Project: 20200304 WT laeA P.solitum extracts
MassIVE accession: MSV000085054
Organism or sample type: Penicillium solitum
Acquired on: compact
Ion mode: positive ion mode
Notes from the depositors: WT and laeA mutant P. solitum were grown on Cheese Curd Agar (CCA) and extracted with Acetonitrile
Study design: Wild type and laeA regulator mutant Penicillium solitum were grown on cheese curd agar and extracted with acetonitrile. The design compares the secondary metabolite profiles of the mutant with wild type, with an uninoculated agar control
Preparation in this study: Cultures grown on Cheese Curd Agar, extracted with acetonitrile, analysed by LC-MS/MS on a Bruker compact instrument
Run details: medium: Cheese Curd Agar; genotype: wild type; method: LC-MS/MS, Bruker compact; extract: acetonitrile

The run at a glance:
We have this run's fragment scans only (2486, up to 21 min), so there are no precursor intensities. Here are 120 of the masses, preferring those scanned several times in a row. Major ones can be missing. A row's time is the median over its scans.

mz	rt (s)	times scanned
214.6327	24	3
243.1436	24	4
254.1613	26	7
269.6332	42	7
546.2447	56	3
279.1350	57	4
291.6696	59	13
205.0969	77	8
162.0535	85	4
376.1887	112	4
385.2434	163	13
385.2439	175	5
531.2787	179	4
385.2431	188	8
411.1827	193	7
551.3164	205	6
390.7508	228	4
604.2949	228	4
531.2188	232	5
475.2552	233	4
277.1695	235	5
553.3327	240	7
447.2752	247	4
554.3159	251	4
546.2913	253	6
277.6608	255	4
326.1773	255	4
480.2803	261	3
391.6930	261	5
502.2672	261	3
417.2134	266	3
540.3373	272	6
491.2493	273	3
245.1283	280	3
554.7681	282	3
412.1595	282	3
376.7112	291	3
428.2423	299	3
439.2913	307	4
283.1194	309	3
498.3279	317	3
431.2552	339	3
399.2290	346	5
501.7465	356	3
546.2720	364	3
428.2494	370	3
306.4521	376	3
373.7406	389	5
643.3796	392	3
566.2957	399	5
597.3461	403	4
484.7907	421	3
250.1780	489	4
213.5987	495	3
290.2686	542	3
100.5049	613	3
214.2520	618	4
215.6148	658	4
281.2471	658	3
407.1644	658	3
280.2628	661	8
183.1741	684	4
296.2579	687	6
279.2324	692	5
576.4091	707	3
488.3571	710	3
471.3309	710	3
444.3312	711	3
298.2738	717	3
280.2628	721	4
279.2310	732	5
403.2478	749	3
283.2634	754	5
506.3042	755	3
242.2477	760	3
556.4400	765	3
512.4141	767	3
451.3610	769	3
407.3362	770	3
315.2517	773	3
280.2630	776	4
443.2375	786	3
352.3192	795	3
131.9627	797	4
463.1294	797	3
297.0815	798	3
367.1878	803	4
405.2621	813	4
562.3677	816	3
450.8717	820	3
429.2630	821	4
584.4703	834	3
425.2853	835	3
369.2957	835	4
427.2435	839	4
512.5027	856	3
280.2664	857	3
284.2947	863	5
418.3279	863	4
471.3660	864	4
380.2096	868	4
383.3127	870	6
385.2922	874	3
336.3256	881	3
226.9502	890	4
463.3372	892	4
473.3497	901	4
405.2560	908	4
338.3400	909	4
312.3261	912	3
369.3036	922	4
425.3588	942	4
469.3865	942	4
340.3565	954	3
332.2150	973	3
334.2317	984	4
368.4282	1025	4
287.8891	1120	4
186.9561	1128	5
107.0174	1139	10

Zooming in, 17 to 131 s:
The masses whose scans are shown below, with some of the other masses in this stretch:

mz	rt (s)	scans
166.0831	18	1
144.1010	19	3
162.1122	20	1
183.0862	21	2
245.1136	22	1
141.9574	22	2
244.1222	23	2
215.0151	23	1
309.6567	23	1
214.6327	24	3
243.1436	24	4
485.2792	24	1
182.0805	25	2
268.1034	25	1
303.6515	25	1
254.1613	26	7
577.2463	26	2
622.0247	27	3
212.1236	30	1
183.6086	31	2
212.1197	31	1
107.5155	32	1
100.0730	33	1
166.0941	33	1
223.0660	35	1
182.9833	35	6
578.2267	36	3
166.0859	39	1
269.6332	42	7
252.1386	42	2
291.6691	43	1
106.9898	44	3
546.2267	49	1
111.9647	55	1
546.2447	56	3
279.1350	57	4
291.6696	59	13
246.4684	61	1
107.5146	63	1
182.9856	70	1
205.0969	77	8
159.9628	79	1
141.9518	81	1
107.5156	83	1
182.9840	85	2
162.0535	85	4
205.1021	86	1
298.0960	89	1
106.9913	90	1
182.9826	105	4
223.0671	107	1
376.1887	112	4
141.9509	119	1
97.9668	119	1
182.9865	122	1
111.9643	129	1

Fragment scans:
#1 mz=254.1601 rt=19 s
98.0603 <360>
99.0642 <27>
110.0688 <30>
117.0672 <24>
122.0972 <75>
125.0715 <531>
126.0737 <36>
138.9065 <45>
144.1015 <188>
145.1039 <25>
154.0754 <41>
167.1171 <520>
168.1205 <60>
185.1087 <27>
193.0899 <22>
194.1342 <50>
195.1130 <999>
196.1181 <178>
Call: [M+H]+ of C11H19N5O2; a weak lead is Verpacamide A, NC(N)=NCCCC1NC(=O)C2CCCN2C1=O or something close to it. Estimated probability 0.65. Class: Carboxylic acids and derivatives.
Peak formulas, by exact mass: 98.0603 C5H8NO+; 122.0972 C8H12N+; 125.0715 C6H9N2O+; 144.1015 C7H14NO2+; 167.1171 C9H15N2O+; 195.1130 C10H15N2O2+

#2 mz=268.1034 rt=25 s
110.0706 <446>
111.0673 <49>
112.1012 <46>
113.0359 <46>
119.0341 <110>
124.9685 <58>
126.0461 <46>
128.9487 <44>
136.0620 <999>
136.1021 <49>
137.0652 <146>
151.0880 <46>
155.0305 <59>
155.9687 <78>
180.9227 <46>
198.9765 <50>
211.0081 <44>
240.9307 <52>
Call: [M+H]+ of C10H13N5O4; a weak lead is Adenosine, Nc1ncnc2c1ncn2C1OC(CO)C(O)C1O or something close to it. Estimated probability 0.52.
Ranked candidates for C10H13N5O4 [M+H]+: Adenosine, Nc1ncnc2c1ncn2C1OC(CO)C(O)C1O (19%); other (81%)
Peak formulas, by exact mass: 110.0706 C5H8N3+; 111.0673 C4H7N4+; 113.0359 C4H5N2O2+; 136.0620 C5H6N5+; 151.0880 C8H11N2O+

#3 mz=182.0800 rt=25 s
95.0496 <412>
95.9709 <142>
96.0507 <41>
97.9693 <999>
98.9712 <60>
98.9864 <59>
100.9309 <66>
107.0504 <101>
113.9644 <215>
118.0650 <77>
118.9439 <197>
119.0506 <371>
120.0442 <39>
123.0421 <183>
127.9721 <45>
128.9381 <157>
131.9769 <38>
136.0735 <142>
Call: Ion formula C9H12NO3+; adduct and structure open. Much of the strong signal is not assigned to this ion.

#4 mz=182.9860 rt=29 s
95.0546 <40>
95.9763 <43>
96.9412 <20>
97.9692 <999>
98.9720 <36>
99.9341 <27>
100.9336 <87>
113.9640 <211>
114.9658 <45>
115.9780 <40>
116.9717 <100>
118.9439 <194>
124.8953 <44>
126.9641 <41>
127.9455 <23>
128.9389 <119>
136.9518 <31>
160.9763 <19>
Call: Likely inorganic or metal-containing ion. Estimated probability 0.80.

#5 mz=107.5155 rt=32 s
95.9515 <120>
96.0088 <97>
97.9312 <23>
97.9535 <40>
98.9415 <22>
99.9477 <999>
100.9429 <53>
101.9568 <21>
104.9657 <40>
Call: Likely inorganic or metal-containing ion. Estimated probability 0.80.

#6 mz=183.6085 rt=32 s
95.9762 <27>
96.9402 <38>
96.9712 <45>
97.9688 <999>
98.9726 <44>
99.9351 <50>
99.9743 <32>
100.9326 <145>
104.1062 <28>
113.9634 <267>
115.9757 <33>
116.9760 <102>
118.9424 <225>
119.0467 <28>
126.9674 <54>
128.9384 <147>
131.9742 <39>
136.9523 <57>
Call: Likely inorganic or metal-containing ion. Estimated probability 0.80.

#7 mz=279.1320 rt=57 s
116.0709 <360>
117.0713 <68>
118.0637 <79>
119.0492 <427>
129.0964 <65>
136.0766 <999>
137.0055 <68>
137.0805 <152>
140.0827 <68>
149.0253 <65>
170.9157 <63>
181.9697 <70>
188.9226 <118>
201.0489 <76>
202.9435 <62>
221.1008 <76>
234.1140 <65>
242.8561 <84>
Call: [M+H]+ of C14H18N2O4; a weak lead is tyrosyl-proline, NC(Cc1ccc(O)cc1)C(=O)N1CCCC1C(=O)O or something close to it. Estimated probability 0.57.
Ranked candidates for C14H18N2O4 [M+H]+: tyrosyl-proline, NC(Cc1ccc(O)cc1)C(=O)N1CCCC1C(=O)O (15%); other (85%)
Peak formulas, by exact mass: 116.0709 C5H10NO2+; 118.0637 C8H8N+; 119.0492 C8H7O+; 136.0766 C8H10NO+; 234.1140 C13H16NO3+

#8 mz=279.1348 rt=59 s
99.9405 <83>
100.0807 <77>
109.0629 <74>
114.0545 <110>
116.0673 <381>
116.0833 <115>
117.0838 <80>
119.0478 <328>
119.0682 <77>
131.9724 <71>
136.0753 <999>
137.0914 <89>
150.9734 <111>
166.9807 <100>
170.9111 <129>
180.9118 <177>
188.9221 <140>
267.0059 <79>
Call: Ion formula probably C14H19N2O4+. Estimated probability 0.59. Class: Carboxylic acids and derivatives.
Ranked candidates for C14H18N2O4 [M+H]+: tyrosyl-proline, NC(Cc1ccc(O)cc1)C(=O)N1CCCC1C(=O)O (18%); other (82%)
Peak formulas, by exact mass: 109.0629 C7H9O+; 114.0545 C5H8NO2+; 119.0478 C8H7O+; 136.0753 C8H10NO+; 137.0914 C4H13N2O3+

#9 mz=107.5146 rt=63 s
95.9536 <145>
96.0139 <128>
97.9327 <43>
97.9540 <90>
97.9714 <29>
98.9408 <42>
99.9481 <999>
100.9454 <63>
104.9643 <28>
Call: Likely inorganic or metal-containing ion. Estimated probability 0.80.

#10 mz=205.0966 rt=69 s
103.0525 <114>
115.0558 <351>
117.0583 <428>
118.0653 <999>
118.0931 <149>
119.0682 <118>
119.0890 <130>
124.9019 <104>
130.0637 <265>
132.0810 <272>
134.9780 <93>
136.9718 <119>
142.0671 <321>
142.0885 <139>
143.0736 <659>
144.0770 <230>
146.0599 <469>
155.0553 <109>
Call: Tentatively Tryptophan, NC(Cc1c[nH]c2ccccc12)C(=O)O (C11H12N2O2, [M+H]+). Estimated probability 0.67. Class: Indoles and derivatives.
Ranked candidates for C11H12N2O2 [M+H]+: Tryptophan, NC(Cc1c[nH]c2ccccc12)C(=O)O (67%); other (33%)
Peak formulas, by exact mass: 103.0525 C8H7+; 115.0558 C9H7+; 118.0653 C8H8N+; 130.0637 C9H8N+; 132.0810 C9H10N+; 146.0599 C9H8NO+

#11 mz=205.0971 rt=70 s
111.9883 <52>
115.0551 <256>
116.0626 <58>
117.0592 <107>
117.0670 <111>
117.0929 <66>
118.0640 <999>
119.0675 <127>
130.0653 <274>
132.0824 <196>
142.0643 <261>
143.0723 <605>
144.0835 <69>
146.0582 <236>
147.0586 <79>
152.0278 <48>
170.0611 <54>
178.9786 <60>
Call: Likely formula C11H12N2O2 ([M+H]+, ion C11H13N2O2+). Estimated probability 0.82.
Ranked candidates for C11H12N2O2 [M+H]+: Tryptophan, NC(Cc1c[nH]c2ccccc12)C(=O)O (15%); other (85%)
Peak formulas, by exact mass: 115.0551 C9H7+; 117.0670 C4H9N2O2+; 118.0640 C8H8N+; 130.0653 C9H8N+; 132.0824 C9H10N+; 142.0643 C10H8N+; 170.0611 C11H8NO+

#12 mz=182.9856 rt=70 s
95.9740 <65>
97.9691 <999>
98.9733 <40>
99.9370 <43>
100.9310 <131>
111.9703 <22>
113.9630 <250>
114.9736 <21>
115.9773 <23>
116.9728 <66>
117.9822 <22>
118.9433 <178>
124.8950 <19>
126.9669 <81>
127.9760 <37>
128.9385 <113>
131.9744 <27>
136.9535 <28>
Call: Likely inorganic or metal-containing ion. Estimated probability 0.80.

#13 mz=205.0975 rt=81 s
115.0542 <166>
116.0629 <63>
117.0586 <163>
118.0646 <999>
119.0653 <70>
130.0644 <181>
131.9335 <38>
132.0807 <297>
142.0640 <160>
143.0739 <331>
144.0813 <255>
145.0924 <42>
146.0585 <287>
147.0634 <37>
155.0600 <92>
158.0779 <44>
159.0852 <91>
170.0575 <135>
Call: Tentatively Tryptophan, NC(Cc1c[nH]c2ccccc12)C(=O)O (C11H12N2O2, [M+H]+). Estimated probability 0.69. Class: Indoles and derivatives.
Ranked candidates for C11H12N2O2 [M+H]+: Tryptophan, NC(Cc1c[nH]c2ccccc12)C(=O)O (69%); other (31%)
Peak formulas, by exact mass: 115.0542 C9H7+; 118.0646 C8H8N+; 130.0644 C9H8N+; 132.0807 C9H10N+; 142.0640 C10H8N+; 144.0813 C10H10N+; 146.0585 C9H8NO+; 155.0600 C10H7N2+

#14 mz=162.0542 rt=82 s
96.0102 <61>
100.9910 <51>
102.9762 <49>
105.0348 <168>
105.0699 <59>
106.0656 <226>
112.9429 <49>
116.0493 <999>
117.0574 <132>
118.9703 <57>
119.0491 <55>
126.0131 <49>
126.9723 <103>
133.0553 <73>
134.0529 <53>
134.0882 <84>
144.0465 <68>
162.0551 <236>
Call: Likely formula C9H7NO2 ([M+H]+, ion C9H8NO2+). Estimated probability 0.87.
Ranked candidates for C9H7NO2 [M+H]+: 2,8-Quinolinediol, O=c1ccc2cccc(O)c2[nH]1 (11%); other (89%)
Peak formulas, by exact mass: 105.0348 C7H5O+; 106.0656 C7H8N+; 116.0493 C8H6N+; 119.0491 C8H7O+; 162.0551 precursor

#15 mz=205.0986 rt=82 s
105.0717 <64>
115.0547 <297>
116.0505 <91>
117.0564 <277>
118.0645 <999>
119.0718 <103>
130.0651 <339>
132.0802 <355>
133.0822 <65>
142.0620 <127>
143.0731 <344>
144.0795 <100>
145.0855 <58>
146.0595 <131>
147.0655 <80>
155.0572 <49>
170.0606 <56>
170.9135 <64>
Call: Likely formula C11H12N2O2 ([M+H]+, ion C11H13N2O2+). Estimated probability 0.83.
Ranked candidates for C11H12N2O2 [M+H]+: Tryptophan, NC(Cc1c[nH]c2ccccc12)C(=O)O (15%); other (85%)
Peak formulas, by exact mass: 105.0717 C8H9+; 115.0547 C9H7+; 116.0505 C8H6N+; 118.0645 C8H8N+; 130.0651 C9H8N+; 132.0802 C9H10N+; 146.0595 C9H8NO+; 170.0606 C11H8NO+

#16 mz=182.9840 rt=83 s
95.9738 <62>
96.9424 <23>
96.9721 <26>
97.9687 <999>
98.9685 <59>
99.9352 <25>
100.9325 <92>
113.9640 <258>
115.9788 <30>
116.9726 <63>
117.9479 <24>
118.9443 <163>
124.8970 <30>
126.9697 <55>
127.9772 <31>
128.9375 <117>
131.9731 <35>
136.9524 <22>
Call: Ion formula probably C9H4KO2+. This ion alone may not settle the call. Much of the strong signal is not assigned to this ion.

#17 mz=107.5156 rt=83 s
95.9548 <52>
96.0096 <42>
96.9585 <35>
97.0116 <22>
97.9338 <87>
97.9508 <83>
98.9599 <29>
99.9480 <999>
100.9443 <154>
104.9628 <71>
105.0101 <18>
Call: Likely inorganic or metal-containing ion. Estimated probability 0.80.

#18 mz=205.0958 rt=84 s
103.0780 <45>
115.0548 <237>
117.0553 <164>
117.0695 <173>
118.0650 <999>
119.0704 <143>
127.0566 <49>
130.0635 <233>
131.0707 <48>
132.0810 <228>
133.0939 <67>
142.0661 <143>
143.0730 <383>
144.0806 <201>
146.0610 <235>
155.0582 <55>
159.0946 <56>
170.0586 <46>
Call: Tentatively Tryptophan, NC(Cc1c[nH]c2ccccc12)C(=O)O (C11H12N2O2, [M+H]+). Estimated probability 0.68. Class: Indoles and derivatives.
Ranked candidates for C11H12N2O2 [M+H]+: Tryptophan, NC(Cc1c[nH]c2ccccc12)C(=O)O (68%); other (32%)
Peak formulas, by exact mass: 115.0548 C9H7+; 117.0695 C9H9+; 118.0650 C8H8N+; 130.0635 C9H8N+; 132.0810 C9H10N+; 142.0661 C10H8N+; 144.0806 C10H10N+; 146.0610 C9H8NO+; 170.0586 C11H8NO+

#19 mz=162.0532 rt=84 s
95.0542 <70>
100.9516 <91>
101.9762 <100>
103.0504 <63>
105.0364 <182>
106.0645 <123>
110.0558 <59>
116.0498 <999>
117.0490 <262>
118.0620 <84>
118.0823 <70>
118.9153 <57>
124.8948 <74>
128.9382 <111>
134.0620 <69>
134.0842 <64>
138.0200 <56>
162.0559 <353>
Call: Likely formula C9H7NO2 ([M+H]+, ion C9H8NO2+). This scan alone may not settle the call. Estimated probability 0.80.
Ranked candidates for C9H7NO2 [M+H]+: Quinoline-4,8-diol, Oc1ccnc2c(O)cccc12 (12%); 2,8-Quinolinediol, O=c1ccc2cccc(O)c2[nH]1 (4%); other (84%)
Peak formulas, by exact mass: 106.0645 C7H8N+; 116.0498 C8H6N+; 134.0620 C8H8NO+; 162.0559 precursor

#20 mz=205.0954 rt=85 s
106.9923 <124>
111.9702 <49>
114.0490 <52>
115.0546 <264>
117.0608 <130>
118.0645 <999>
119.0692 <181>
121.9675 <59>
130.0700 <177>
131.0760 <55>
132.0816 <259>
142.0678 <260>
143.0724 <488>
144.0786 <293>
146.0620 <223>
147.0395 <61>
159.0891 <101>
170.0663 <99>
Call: Likely formula C11H12N2O2 ([M+H]+, ion C11H13N2O2+). This scan alone may not settle the call. Estimated probability 0.90.
Peak formulas, by exact mass: 115.0546 C9H7+; 118.0645 C8H8N+; 132.0816 C9H10N+

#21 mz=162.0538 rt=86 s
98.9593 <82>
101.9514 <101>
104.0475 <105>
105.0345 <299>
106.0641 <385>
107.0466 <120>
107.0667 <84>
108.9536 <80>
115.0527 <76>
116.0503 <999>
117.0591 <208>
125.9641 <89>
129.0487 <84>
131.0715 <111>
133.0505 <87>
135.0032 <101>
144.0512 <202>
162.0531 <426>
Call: Likely formula C9H7NO2 ([M+H]+, ion C9H8NO2+). Estimated probability 0.85.
Ranked candidates for C9H7NO2 [M+H]+: Jineol, Oc1cnc2c(O)cccc2c1 (19%); 4,6-Dihydroxyquinoline, O=c1cc[nH]c2ccc(O)cc12 (6%); 3,4-dihydroxyquinoline, Oc1cnc2ccccc2c1O (4%); other (71%)
Peak formulas, by exact mass: 105.0345 C7H5O+; 106.0641 C7H8N+; 116.0503 C8H6N+; 162.0531 precursor

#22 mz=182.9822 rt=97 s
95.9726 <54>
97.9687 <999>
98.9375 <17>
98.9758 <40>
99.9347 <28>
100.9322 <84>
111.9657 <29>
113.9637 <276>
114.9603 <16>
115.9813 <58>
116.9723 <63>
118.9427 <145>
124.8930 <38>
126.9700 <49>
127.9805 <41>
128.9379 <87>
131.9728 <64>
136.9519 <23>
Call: Likely inorganic or metal-containing ion. Estimated probability 0.80.

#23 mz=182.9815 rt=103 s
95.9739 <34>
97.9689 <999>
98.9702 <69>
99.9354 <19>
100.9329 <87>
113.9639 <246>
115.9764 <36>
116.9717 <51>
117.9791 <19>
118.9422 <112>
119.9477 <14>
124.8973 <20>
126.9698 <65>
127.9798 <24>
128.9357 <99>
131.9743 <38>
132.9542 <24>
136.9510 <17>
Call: Likely inorganic or metal-containing ion. Estimated probability 0.80.

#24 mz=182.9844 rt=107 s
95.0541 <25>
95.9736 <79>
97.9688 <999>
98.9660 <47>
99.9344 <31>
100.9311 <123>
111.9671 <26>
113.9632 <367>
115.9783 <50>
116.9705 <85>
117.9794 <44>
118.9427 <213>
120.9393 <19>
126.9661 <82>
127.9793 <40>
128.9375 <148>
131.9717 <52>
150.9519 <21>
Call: Likely inorganic or metal-containing ion. Estimated probability 0.80.

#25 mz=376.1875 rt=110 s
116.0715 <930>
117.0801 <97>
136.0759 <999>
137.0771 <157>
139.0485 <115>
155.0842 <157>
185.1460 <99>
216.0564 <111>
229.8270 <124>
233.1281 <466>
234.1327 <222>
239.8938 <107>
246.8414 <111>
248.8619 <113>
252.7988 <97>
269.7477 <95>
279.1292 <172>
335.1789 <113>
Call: Ion formula probably C19H26N3O5+. Estimated probability 0.57.
Ranked candidates for C19H25N3O5 [M+H]+: Pro-Tyr-Pro, O=C(NC(Cc1ccc(O)cc1)C(=O)N1CCCC1C(=O)O)C1CCCN1 (29%); Tyr-Pro-Pro, NC(Cc1ccc(O)cc1)C(=O)N1CCCC1C(=O)N1CCCC1C(=O)O (8%); other (63%)
Peak formulas, by exact mass: 116.0715 C5H10NO2+; 136.0759 C8H10NO+; 139.0485 C6H7N2O2+; 155.0842 C12H11+; 233.1281 C13H17N2O2+

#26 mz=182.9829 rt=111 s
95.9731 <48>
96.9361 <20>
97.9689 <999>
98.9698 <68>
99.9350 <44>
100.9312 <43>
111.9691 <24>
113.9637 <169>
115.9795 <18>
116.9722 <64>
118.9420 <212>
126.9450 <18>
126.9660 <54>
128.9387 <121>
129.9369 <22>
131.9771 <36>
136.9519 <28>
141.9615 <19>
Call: Likely inorganic or metal-containing ion. Estimated probability 0.80.

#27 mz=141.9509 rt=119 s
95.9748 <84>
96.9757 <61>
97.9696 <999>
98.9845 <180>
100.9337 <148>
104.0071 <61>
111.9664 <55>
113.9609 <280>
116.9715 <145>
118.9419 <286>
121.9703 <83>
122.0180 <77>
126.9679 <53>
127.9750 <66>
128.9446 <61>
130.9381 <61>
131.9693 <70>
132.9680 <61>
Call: Likely inorganic or metal-containing ion. Estimated probability 0.80.

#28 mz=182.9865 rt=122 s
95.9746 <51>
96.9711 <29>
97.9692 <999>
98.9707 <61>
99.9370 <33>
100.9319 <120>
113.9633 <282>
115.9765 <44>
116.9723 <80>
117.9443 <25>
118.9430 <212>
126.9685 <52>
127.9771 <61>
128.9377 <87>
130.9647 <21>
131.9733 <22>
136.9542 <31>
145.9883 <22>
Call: Likely inorganic or metal-containing ion. Estimated probability 0.80.

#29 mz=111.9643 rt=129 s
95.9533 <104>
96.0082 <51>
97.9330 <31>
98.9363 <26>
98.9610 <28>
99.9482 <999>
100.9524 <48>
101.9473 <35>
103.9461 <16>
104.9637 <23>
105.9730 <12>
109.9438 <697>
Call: Likely inorganic or metal-containing ion. Estimated probability 0.80.

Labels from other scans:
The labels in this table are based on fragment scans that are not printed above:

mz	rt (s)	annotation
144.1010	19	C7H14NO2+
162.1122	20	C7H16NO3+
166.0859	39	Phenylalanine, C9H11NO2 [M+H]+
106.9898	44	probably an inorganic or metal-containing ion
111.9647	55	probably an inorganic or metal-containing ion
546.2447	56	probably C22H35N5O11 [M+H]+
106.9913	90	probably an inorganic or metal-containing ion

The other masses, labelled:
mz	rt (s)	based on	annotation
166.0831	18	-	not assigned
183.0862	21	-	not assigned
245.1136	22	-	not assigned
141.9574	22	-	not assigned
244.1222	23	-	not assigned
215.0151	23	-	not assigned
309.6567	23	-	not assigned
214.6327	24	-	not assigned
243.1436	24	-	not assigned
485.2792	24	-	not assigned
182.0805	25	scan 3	probably C9H12NO3+ (the spectrum may be mixed)
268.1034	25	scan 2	tentatively Adenosine or an isomer, C10H13N5O4 [M+H]+
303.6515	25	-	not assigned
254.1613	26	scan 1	tentatively Verpacamide A or an isomer, C11H19N5O2 [M+H]+
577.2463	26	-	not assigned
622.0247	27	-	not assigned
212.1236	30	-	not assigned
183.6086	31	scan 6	probably an inorganic or metal-containing ion
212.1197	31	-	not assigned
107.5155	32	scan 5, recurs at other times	probably an inorganic or metal-containing ion (perhaps background, or a peak's tail)
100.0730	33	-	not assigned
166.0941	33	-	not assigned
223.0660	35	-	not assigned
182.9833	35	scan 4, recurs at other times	probably an inorganic or metal-containing ion (perhaps background, or a peak's tail)
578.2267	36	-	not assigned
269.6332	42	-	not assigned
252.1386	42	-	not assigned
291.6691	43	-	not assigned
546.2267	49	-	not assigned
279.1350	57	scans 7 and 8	tentatively tyrosyl-proline or an isomer, C14H18N2O4 [M+H]+
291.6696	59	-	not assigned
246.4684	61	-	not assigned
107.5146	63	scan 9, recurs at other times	probably an inorganic or metal-containing ion (perhaps background, or a peak's tail)
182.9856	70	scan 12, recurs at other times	probably an inorganic or metal-containing ion (perhaps background, or a peak's tail)
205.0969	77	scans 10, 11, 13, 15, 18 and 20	tentatively Tryptophan, C11H12N2O2 [M+H]+
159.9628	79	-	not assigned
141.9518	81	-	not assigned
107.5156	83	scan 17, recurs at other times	probably an inorganic or metal-containing ion (perhaps background, or a peak's tail)
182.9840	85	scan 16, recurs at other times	tentatively C9H4KO2+ (the spectrum may be mixed) (perhaps background, or a peak's tail)
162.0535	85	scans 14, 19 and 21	probably C9H7NO2 [M+H]+
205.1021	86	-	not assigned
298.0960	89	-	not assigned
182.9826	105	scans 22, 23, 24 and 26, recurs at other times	probably an inorganic or metal-containing ion (perhaps background, or a peak's tail)
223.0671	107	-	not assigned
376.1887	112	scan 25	tentatively C19H26N3O5+
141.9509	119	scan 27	probably an inorganic or metal-containing ion
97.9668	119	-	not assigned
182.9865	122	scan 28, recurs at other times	probably an inorganic or metal-containing ion (perhaps background, or a peak's tail)
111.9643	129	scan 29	probably an inorganic or metal-containing ion